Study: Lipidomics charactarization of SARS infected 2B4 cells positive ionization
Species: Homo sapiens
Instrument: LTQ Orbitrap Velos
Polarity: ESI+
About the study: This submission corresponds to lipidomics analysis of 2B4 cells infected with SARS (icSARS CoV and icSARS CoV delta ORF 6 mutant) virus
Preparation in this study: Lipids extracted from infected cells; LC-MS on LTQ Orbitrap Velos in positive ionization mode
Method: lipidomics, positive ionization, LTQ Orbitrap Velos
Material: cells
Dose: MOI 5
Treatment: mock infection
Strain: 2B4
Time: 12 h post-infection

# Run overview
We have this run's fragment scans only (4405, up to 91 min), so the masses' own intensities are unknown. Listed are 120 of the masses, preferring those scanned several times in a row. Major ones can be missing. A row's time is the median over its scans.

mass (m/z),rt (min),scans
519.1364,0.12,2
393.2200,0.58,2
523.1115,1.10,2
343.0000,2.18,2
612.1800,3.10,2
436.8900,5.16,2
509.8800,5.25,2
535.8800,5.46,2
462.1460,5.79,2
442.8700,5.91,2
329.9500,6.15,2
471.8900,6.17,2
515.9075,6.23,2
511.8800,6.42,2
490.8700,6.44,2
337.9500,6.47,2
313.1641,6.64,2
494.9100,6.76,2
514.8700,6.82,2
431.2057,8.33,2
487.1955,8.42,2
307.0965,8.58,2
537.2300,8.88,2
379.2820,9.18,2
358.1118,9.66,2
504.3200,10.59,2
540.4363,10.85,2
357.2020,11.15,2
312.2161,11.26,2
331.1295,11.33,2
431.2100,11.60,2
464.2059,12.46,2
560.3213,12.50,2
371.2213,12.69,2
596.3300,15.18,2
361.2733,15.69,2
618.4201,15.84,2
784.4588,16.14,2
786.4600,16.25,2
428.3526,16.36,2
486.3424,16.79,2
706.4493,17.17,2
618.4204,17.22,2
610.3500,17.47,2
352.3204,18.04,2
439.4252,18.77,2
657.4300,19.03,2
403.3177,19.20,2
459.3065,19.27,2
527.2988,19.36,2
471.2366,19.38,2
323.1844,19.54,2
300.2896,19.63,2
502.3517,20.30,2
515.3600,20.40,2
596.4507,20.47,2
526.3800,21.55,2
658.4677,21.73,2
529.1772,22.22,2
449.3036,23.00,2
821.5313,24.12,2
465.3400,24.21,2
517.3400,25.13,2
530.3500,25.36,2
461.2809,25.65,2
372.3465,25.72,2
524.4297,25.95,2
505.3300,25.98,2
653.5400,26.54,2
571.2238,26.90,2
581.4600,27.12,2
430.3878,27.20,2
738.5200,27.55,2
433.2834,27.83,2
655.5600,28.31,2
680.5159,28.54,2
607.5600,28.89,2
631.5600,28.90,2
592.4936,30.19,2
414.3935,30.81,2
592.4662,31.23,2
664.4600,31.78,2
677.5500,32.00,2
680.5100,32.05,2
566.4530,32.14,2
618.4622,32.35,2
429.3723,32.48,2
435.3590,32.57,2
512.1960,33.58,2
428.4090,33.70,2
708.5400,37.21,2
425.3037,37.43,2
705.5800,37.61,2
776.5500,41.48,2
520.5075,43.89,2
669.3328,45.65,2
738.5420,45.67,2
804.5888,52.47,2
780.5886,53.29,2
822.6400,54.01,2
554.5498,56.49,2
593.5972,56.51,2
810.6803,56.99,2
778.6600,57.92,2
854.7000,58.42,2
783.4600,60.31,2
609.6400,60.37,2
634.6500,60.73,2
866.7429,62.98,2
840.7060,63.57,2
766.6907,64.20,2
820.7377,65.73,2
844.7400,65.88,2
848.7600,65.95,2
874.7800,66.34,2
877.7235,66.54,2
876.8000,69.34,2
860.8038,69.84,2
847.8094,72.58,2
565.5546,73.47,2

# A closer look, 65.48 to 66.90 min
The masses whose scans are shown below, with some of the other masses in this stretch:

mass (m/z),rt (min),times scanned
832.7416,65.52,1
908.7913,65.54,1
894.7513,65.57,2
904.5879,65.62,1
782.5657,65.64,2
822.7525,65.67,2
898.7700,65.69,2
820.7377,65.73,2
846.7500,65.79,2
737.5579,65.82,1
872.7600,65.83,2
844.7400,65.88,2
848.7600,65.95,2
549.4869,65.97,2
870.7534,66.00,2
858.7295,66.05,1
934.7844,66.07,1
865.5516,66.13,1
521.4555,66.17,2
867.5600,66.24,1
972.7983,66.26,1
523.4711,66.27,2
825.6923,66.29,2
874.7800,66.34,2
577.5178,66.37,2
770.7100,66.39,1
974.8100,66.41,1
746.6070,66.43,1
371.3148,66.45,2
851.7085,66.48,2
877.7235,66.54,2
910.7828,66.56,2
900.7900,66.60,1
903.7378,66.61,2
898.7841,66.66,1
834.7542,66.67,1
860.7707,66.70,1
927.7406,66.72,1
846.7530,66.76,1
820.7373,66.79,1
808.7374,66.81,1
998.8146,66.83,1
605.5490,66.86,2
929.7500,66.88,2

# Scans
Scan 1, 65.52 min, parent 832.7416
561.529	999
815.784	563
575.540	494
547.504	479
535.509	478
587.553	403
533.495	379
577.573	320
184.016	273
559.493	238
Ion formula probably C52H98NO6+. A better scan would help confirm this.

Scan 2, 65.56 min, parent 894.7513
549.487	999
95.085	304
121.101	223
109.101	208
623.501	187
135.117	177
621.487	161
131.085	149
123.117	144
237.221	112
triacylglycerol; TG 54:7; C57H96O6; [M+NH4]+.
Annotated peaks:
- 623.501 = C41H67O4+
- 621.487 = C41H65O4+
- 549.487 = C35H65O4+
- 237.221 = C16H29O+
- 135.117 = C10H15+
- 131.085 = C10H11+
- 123.117 = C9H15+
- 121.101 = C9H13+
- 109.101 = C8H13+
- 95.085 = C7H11+

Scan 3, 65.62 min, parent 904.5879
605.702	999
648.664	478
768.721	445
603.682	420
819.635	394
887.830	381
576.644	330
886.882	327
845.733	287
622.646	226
Ion formula probably C47H87NO13P+. A better scan would help confirm this.

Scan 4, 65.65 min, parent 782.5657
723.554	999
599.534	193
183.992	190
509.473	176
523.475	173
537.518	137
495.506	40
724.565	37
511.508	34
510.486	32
Tentatively the lipid PC 36:4 (C44H80NO8P, [M+H]+). A better scan would help confirm this.
Annotated peaks:
- 723.554 = C42H78NO6P+•
- 523.475 = C36H61NO+•
- 509.473 = C36H61O+
- 183.992 = C7H5O4P+•

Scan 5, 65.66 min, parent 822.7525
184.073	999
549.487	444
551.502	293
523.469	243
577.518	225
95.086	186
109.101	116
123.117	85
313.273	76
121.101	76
Level 3: TG 48:1 | C51H96O6 | [M+NH4]+. Sum composition; the individual chains are not resolved.
Annotated peaks:
- 577.518 = C37H69O4+
- 551.502 = C35H67O4+
- 549.487 = C35H65O4+
- 313.273 = C19H37O3+
- 123.117 = C9H15+
- 121.101 = C9H13+
- 109.101 = C8H13+
- 95.086 = C7H11+

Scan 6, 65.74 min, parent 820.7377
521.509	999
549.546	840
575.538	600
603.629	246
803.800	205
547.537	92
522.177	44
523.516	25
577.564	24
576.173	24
Composition C51H98NO6+; not identified further. Class: Glycerolipids. A better scan would help confirm this.
Annotated peaks:
- 575.538 = C38H71O3+

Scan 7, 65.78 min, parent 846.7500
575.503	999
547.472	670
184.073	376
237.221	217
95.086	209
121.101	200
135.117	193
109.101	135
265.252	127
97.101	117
[M+NH4]+ of TG 50:3, C53H96O6 (rule-based lipid annotation). Sum composition; the individual chains are not resolved.
Annotated peaks:
- 575.503 = C37H67O4+
- 547.472 = C35H63O4+
- 265.252 = C18H33O+
- 237.221 = C16H29O+
- 135.117 = C10H15+
- 121.101 = C9H13+
- 109.101 = C8H13+
- 97.101 = C7H13+
- 95.086 = C7H11+

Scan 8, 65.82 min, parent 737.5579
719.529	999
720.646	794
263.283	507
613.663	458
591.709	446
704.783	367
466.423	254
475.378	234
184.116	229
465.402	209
Ion formula probably C42H78N2O6P+. A better scan would help confirm this.

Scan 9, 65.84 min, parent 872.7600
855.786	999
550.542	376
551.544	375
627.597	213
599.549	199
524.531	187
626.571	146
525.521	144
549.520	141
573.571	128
Ion formula probably C55H100NO6+. The selected precursor is its M+2 isotope peak.

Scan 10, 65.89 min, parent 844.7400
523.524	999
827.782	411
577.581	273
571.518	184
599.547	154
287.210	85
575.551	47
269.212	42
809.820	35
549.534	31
Ion formula probably C53H98NO6+.
Annotated peaks:
- 523.524 = C38H67+
- 269.212 = C16H29O3+

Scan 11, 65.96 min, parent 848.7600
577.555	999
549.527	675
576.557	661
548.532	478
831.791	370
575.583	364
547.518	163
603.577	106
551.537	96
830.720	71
Ion formula probably C53H100NO6+. The selected precursor is its M+2 isotope peak.

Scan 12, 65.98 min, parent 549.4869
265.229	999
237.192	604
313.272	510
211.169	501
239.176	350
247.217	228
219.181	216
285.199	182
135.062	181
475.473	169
Composition C35H65O4+; not identified further. A better scan would help confirm this. Some main peaks are unassigned, so the spectrum may be mixed.

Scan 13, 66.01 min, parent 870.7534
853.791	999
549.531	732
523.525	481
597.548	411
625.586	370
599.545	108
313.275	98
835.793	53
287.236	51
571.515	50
Ion formula probably C55H100NO6+.

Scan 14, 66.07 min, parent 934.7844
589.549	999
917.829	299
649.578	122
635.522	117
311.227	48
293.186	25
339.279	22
Ion formula probably C60H104NO6+. Some main peaks are unassigned, so the spectrum may be mixed.

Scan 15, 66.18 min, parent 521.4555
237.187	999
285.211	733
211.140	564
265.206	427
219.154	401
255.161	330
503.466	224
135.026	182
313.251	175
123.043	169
Composition C33H61O4+; not identified further. A better scan would help confirm this. Some main peaks are unassigned, so the spectrum may be mixed.

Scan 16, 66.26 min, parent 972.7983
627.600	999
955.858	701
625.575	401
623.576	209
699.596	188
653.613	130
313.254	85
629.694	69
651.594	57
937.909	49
Ion formula probably C63H106NO6+. A better scan would help confirm this.

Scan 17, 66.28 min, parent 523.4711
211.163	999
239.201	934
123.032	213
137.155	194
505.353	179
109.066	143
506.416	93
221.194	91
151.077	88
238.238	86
Composition C33H63O4+; not identified further. A better scan would help confirm this.

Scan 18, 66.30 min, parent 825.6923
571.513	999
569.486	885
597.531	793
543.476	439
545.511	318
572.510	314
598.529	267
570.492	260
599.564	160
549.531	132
Composition C51H94NaO6+; not identified further. A better scan would help confirm this.

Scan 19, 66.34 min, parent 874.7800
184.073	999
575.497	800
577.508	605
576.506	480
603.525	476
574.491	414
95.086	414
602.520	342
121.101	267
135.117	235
By mass alone: 135.117 C10H15+, 121.101 C9H13+, 95.086 C7H11+.

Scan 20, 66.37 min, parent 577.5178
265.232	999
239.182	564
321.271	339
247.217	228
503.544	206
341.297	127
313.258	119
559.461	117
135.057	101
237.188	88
Composition C37H69O4+; not identified further. A better scan would help confirm this. Some main peaks are unassigned, so the spectrum may be mixed.

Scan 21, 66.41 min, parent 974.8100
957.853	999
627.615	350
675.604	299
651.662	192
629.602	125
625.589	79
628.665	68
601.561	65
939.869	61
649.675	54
Ion formula probably C63H108NO6+. A better scan would help confirm this. Some main peaks are unassigned, so the spectrum may be mixed.

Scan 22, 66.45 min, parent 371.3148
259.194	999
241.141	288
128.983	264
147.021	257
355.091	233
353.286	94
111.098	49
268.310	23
Composition C22H43O4+; not identified further. A better scan would help confirm this. Some main peaks are unassigned, so the spectrum may be mixed.

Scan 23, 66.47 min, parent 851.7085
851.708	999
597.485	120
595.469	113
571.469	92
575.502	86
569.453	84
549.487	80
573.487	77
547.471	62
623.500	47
C53H96NaO6+; most likely C53H96O6 as [M+Na]+. No structure assigned.
Annotated peaks:
- 851.708 = C53H96NaO6+ (precursor)
- 623.500 = C39H68NaO4+
- 595.469 = C37H64NaO4+
- 571.469 = C35H64NaO4+
- 569.453 = C35H62NaO4+

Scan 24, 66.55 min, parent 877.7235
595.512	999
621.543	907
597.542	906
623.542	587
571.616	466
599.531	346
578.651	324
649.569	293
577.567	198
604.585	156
Composition C55H98NaO6+; not identified further. A better scan would help confirm this.

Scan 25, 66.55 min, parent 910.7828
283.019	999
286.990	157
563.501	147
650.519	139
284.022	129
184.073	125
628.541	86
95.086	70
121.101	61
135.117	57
Ion formula probably C58H104NO6+. Some main peaks are unassigned, so the spectrum may be mixed.

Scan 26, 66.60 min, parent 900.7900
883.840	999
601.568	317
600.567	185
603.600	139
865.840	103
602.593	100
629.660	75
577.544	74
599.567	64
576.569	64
Ion formula probably C57H104NO6+. The selected precursor is its M+2 isotope peak.

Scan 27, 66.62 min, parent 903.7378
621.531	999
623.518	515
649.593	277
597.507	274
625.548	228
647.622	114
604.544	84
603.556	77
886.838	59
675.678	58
Composition C57H100NaO6+; not identified further. A better scan would help confirm this.

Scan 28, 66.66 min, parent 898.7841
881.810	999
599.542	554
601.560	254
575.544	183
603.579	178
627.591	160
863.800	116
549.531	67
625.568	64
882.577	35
Ion formula probably C57H104NO6+. A better scan would help confirm this.

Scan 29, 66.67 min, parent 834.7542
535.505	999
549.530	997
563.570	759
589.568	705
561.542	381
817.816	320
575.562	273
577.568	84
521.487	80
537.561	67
Ion formula probably C52H100NO6+.

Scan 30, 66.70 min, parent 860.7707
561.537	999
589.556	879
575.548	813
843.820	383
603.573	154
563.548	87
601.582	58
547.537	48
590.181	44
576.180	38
Ion formula probably C54H102NO6+. A better scan would help confirm this.

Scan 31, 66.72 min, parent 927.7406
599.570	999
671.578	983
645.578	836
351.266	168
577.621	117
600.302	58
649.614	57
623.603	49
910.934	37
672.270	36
Composition C59H100NaO6+; not identified further. A better scan would help confirm this.
Annotated peaks:
- 671.578 = C47H75O2+
- 649.614 = C42H81O4+
- 645.578 = C40H78NaO4+
- 351.266 = C23H36NaO+

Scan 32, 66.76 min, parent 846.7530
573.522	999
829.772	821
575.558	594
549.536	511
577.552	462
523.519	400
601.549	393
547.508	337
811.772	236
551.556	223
Ion formula probably C53H100NO6+.

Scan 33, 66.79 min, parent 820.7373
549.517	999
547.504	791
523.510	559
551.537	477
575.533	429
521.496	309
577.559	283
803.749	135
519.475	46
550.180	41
Ion formula probably C51H98NO6+. A better scan would help confirm this.

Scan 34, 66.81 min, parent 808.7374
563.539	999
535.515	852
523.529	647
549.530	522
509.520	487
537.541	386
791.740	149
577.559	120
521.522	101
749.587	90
Composition C50H98NO6+; not identified further. A better scan would help confirm this.

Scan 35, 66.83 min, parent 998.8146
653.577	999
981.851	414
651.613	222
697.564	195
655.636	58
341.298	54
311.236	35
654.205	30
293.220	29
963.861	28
Ion formula probably C65H108NO6+.

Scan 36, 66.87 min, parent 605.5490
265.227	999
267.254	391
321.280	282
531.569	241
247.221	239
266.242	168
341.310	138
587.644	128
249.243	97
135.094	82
Composition C39H73O4+; not identified further. A better scan would help confirm this. Some main peaks are unassigned, so the spectrum may be mixed.

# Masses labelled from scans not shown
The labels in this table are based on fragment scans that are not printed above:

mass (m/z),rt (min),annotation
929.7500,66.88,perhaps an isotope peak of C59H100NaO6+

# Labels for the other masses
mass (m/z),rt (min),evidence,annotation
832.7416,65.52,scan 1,tentatively C52H98NO6+
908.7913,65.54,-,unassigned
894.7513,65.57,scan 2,"TG 54:7, C57H96O6 [M+NH4]+"
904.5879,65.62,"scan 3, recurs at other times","tentatively C47H87NO13P+ (perhaps background, or a peak's tail)"
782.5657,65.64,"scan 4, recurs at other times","tentatively PC 36:4, C44H80NO8P [M+H]+ (perhaps background, or a peak's tail)"
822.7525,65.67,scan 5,"TG 48:1, C51H96O6 [M+NH4]+"
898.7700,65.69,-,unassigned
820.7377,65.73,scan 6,probably C51H98NO6+
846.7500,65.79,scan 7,"TG 50:3, C53H96O6 [M+NH4]+"
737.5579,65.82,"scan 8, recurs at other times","tentatively C42H78N2O6P+ (perhaps background, or a peak's tail)"
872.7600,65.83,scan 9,perhaps an isotope peak of C55H100NO6+
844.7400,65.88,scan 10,tentatively C53H98NO6+
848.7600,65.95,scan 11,perhaps an isotope peak of C53H100NO6+
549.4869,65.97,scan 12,probably C35H65O4+ (the spectrum may be mixed)
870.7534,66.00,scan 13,tentatively C55H100NO6+
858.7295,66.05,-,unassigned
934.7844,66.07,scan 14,tentatively C60H104NO6+ (the spectrum may be mixed)
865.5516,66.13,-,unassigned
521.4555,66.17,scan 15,probably C33H61O4+ (the spectrum may be mixed)
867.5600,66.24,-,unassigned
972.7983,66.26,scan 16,tentatively C63H106NO6+
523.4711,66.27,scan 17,probably C33H63O4+
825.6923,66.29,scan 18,probably C51H94NaO6+
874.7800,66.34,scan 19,unassigned
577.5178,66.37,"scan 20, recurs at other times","probably C37H69O4+ (the spectrum may be mixed) (perhaps background, or a peak's tail)"
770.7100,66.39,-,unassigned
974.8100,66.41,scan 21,tentatively C63H108NO6+ (the spectrum may be mixed)
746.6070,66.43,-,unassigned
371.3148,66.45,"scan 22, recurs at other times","probably C22H43O4+ (the spectrum may be mixed) (perhaps background, or a peak's tail)"
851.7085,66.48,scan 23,probably C53H96O6 [M+Na]+
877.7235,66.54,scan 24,probably C55H98NaO6+
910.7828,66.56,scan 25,tentatively C58H104NO6+ (the spectrum may be mixed)
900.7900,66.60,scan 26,perhaps an isotope peak of C57H104NO6+
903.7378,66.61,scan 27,probably C57H100NaO6+
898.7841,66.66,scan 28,tentatively C57H104NO6+
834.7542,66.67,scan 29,tentatively C52H100NO6+
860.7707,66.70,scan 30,tentatively C54H102NO6+
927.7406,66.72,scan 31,probably C59H100NaO6+
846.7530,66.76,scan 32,tentatively C53H100NO6+
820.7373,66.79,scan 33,tentatively C51H98NO6+
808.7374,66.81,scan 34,probably C50H98NO6+
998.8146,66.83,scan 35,tentatively C65H108NO6+
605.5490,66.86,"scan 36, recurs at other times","probably C39H73O4+ (the spectrum may be mixed) (perhaps background, or a peak's tail)"